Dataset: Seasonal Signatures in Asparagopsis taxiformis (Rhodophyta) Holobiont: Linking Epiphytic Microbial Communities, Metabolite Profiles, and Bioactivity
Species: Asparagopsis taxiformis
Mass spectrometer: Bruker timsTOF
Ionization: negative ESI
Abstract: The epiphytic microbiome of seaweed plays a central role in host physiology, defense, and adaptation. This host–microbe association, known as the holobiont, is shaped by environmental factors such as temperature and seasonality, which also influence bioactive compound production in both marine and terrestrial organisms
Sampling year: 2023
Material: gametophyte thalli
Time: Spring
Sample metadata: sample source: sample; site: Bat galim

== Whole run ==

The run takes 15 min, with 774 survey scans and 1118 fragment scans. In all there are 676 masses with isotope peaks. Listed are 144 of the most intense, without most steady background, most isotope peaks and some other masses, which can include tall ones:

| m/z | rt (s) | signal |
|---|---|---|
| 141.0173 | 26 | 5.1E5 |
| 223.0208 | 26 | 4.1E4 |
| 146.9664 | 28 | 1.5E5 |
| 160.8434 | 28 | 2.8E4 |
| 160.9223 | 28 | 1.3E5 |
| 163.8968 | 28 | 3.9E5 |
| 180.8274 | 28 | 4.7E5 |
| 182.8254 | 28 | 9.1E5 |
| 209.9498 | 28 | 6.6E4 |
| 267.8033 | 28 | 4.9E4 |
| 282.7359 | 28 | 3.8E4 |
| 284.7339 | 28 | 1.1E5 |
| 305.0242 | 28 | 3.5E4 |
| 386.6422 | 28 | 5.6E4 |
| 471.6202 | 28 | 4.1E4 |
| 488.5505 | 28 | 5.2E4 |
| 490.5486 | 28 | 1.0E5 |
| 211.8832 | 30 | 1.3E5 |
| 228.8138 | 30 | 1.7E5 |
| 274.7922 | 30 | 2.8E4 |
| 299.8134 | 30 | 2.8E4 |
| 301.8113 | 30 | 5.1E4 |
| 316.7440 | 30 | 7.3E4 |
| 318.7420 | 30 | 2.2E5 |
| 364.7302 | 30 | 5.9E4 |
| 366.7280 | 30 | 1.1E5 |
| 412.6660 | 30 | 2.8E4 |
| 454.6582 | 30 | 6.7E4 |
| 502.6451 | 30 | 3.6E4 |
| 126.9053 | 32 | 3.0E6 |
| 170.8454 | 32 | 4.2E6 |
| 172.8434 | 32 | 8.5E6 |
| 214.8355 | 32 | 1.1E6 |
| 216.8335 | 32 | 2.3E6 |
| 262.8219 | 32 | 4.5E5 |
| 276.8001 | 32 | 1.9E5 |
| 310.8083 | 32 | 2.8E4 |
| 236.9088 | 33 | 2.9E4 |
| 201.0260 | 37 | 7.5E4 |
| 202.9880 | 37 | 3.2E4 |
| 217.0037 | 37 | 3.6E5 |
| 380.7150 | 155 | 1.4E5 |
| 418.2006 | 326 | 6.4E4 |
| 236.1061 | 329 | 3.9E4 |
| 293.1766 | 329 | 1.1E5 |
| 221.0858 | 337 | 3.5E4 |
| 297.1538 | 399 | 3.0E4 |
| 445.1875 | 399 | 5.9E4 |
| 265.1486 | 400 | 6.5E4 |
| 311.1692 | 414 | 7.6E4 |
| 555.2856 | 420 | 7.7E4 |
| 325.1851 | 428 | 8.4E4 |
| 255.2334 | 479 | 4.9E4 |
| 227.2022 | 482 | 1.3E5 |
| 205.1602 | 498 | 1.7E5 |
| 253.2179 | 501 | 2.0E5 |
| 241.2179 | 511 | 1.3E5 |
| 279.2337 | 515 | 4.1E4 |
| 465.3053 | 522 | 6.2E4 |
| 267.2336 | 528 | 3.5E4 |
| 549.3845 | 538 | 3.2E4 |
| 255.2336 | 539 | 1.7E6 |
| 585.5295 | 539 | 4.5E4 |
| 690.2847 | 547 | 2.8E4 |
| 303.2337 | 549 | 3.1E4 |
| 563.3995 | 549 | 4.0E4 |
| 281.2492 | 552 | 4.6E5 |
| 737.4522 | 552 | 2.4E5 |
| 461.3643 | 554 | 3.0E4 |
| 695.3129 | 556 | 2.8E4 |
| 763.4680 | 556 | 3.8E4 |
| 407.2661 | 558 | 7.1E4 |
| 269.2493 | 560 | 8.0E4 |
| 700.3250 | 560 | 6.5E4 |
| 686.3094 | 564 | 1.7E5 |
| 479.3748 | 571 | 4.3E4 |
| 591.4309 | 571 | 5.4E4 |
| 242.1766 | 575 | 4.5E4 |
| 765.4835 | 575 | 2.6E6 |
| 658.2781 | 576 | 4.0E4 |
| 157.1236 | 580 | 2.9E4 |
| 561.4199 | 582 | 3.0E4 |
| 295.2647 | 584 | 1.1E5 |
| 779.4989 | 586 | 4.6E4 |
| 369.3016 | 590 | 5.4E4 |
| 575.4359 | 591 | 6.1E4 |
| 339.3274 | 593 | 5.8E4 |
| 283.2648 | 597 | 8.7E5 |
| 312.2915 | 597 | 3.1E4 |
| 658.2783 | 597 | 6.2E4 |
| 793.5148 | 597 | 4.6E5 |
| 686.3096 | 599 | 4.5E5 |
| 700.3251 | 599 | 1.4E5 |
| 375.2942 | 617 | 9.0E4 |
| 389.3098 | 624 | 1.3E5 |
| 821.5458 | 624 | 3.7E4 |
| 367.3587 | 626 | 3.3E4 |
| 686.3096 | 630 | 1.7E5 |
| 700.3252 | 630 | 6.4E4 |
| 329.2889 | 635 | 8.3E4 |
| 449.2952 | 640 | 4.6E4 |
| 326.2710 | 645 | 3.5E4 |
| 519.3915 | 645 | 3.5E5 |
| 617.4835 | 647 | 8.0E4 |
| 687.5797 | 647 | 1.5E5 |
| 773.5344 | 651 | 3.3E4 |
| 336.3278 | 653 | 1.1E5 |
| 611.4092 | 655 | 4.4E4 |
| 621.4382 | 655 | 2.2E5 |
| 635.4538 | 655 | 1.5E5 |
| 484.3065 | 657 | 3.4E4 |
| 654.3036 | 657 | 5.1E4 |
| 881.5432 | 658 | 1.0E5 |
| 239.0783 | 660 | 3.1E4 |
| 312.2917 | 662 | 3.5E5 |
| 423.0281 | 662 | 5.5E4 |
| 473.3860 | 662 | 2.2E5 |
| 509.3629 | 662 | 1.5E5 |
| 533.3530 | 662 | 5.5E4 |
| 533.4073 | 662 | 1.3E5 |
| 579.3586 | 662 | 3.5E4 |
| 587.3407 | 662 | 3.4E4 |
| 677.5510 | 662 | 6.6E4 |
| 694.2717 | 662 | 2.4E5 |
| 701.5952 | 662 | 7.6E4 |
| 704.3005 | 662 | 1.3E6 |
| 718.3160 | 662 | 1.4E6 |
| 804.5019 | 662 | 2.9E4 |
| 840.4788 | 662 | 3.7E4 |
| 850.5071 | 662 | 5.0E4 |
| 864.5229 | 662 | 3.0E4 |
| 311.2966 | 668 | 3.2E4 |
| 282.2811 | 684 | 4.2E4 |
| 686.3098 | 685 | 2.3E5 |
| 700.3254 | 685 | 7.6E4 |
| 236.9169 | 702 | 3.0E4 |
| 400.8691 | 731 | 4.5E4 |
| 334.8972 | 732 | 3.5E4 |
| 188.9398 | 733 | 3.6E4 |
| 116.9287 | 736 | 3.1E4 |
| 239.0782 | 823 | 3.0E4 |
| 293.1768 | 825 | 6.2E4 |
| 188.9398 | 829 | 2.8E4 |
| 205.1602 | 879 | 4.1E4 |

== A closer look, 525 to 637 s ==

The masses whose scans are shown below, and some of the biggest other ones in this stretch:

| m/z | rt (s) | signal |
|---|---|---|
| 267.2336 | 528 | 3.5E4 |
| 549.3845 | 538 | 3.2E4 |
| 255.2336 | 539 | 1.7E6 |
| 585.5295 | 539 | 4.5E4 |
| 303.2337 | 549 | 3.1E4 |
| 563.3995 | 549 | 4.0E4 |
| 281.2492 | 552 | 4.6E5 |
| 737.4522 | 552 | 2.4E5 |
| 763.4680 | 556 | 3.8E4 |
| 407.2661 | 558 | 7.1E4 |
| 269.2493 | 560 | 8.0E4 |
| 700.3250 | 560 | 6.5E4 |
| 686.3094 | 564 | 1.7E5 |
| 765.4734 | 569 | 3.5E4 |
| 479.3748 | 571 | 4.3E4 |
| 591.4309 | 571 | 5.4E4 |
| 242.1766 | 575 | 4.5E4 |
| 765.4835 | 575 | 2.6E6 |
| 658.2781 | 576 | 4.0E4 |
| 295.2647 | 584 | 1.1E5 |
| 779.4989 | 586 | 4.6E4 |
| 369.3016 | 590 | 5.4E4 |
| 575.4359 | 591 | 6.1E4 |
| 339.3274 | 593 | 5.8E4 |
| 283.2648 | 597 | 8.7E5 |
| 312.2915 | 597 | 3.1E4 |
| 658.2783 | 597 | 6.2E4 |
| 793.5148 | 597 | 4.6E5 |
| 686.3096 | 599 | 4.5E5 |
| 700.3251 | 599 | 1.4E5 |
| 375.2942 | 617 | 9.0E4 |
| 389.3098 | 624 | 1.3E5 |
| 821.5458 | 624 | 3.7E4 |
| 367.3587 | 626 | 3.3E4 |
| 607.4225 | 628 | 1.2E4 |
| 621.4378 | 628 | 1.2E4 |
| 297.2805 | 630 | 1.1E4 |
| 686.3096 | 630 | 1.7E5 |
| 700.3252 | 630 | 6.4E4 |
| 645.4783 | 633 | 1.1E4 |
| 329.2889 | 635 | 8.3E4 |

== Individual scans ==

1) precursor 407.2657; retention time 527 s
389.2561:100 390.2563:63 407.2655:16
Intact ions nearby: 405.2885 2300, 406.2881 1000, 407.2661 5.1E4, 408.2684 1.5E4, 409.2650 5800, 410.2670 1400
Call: Tentative composition C20H39O8-. This scan alone may not settle the call. Confidence 0.82.
Assigned peaks: 389.2561: C20H37O7- (loss of H2O); 407.2655: C20H39O8- precursor

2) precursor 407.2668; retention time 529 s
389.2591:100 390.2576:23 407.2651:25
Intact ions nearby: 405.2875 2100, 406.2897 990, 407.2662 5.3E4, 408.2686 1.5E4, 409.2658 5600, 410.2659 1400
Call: Tentative composition C20H39O8-. This scan alone may not settle the call.

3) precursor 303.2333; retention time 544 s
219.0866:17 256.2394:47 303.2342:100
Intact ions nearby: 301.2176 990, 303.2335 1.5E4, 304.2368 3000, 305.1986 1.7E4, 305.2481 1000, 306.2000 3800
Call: Tentative composition C20H31O2-.

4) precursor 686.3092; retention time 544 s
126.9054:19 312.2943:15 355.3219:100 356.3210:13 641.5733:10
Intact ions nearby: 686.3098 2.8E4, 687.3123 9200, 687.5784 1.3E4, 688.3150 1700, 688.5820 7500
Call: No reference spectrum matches. Formula candidates: C36H49NO10P-, score 0.16.

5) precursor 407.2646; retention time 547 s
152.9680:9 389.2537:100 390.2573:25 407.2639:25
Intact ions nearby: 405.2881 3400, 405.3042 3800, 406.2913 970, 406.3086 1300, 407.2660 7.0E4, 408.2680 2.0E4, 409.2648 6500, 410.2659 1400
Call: The ion is C20H39O8-. This scan alone may not settle the call. Confidence 0.91.
Assigned peaks: 389.2537: C20H37O7- (loss of H2O); 407.2639: C20H39O8- precursor

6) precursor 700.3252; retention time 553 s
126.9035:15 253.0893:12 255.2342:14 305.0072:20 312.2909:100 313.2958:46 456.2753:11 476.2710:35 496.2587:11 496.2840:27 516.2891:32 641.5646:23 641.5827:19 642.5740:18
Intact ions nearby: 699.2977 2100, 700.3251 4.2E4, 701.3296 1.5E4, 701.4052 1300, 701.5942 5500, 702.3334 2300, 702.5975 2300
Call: Formula C37H44FN7O6 ([M-H]-), rings plus double bonds: 19. No structure assigned.
Assigned peaks: 255.2342: C16H31O2-

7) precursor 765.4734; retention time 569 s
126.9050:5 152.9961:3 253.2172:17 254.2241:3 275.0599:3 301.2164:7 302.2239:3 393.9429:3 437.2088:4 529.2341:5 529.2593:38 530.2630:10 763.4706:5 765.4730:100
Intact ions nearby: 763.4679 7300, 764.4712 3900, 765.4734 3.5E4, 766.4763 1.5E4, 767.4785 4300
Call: Fragments are those of a phosphatidylglycerol (or its isomer BMP). Mass fits PG 16:1_20:5, C42H71O10P, as [M-H]-.
Assigned peaks: 152.9961: C3H6O5P-; 253.2172: C16H29O2-; 301.2164: C20H29O2-; 437.2088: C23H34O6P-; 529.2593: C26H42O9P-

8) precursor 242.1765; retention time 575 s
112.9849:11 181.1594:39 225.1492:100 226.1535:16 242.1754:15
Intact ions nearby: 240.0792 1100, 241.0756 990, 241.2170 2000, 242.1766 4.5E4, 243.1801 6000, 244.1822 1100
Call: Likely formula C13H25NO3 ([M-H]-, ion C13H24NO3-). Confidence 0.99. Likely class: Fatty Acyls.
Ranked candidates for C13H25NO3 [M-H]-: 13-amino-13-oxotridecanoic acid, NC(=O)CCCCCCCCCCCC(=O)O (in silico): 0.18; something else: 0.82
Assigned peaks: 181.1594: C12H21O- (loss of CH3NO2); 225.1492: C13H21O3- (loss of NH3); 242.1754: C13H24NO3- precursor

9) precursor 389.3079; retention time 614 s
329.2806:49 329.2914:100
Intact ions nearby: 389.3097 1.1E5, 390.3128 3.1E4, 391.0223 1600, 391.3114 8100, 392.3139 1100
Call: The ion is C25H41O3-. This scan alone may not settle the call. Some main peaks are unassigned, so the spectrum may be mixed.

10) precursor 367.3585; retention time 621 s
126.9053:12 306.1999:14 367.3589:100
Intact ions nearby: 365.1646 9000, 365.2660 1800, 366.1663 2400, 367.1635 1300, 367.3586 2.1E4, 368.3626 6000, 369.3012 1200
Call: Tentative composition C24H47O2-.

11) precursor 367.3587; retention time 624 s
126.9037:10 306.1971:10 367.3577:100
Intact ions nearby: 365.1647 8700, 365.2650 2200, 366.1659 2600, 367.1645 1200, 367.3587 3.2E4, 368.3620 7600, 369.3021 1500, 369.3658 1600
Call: Tentative composition C24H47O2-.

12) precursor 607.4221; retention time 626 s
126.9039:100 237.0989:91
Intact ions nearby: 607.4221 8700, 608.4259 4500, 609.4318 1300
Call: Tentative composition C35H59O8-. This scan alone may not settle the call. Some main peaks are unassigned, so the spectrum may be mixed.

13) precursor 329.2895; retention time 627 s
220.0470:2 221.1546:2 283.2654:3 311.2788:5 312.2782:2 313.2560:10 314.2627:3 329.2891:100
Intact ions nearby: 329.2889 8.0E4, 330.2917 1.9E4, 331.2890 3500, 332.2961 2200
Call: Tentative composition C20H41OS-. This scan alone may not settle the call. Confidence 0.70.
Assigned peaks: 311.2788: C20H39S- (loss of H2O); 313.2560: C19H37OS- (loss of CH4); 329.2891: C20H41OS- precursor

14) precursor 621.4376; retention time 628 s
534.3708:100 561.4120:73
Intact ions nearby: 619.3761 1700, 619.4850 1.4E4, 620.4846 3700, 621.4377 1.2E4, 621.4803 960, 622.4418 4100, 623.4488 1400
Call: Tentative composition C36H61O8-. This scan alone may not settle the call. Confidence 0.77.
Assigned peaks: 534.3708: C35H50O4-•

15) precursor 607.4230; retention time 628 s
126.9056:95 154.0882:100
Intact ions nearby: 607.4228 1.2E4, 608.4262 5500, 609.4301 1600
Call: Tentative composition C35H59O8-. This scan alone may not settle the call. Some main peaks are unassigned, so the spectrum may be mixed.

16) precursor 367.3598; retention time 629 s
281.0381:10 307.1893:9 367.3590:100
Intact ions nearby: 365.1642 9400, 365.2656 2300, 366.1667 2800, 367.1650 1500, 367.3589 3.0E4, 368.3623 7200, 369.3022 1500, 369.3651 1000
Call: Tentative composition C24H47O2-. This scan alone may not settle the call.

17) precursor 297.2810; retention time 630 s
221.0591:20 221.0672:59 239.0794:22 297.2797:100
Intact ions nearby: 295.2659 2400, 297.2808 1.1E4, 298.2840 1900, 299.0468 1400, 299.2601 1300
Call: The ion is C19H37O2-. This scan alone may not settle the call.

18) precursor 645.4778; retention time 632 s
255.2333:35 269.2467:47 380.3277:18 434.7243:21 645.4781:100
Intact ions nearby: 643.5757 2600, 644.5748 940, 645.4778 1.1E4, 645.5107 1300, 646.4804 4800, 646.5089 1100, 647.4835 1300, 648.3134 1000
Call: Tentative composition C36H69O7S-. This scan alone may not settle the call.

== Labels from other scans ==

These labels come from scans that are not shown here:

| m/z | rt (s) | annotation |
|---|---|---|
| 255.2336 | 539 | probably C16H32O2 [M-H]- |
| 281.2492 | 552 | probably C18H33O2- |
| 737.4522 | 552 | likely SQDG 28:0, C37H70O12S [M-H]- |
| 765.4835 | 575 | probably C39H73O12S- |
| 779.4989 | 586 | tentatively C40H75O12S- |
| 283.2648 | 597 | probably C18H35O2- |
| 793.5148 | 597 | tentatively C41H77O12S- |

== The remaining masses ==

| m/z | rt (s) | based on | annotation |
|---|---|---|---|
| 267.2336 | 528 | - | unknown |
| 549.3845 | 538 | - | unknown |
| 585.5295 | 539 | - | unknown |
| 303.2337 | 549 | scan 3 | tentatively C20H31O2- |
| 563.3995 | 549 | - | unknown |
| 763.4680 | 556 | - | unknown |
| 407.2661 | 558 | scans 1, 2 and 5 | tentatively C20H39O8- |
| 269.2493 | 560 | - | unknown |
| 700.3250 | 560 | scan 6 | probably C37H44FN7O6 [M-H]- |
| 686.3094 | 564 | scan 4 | unknown |
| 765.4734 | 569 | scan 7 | PG 16:1_20:5 or its isomer BMP, C42H71O10P [M-H]- |
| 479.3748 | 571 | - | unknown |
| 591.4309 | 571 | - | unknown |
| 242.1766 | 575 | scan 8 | probably C13H25NO3 [M-H]- |
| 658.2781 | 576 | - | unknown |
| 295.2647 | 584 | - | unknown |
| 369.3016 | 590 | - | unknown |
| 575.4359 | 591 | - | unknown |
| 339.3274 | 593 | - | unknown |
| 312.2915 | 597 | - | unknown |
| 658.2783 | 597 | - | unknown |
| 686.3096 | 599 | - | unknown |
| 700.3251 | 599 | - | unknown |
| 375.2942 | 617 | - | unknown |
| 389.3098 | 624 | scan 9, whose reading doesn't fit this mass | unknown |
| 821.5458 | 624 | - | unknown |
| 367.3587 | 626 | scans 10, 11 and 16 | tentatively C24H47O2- |
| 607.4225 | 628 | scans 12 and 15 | tentatively C35H59O8- (the spectrum may be mixed) |
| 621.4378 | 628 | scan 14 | tentatively C36H61O8- |
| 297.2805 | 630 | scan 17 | probably C19H37O2- |
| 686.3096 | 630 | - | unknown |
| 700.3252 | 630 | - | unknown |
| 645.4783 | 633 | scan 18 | tentatively C36H69O7S- |
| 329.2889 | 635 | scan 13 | tentatively C20H41OS- |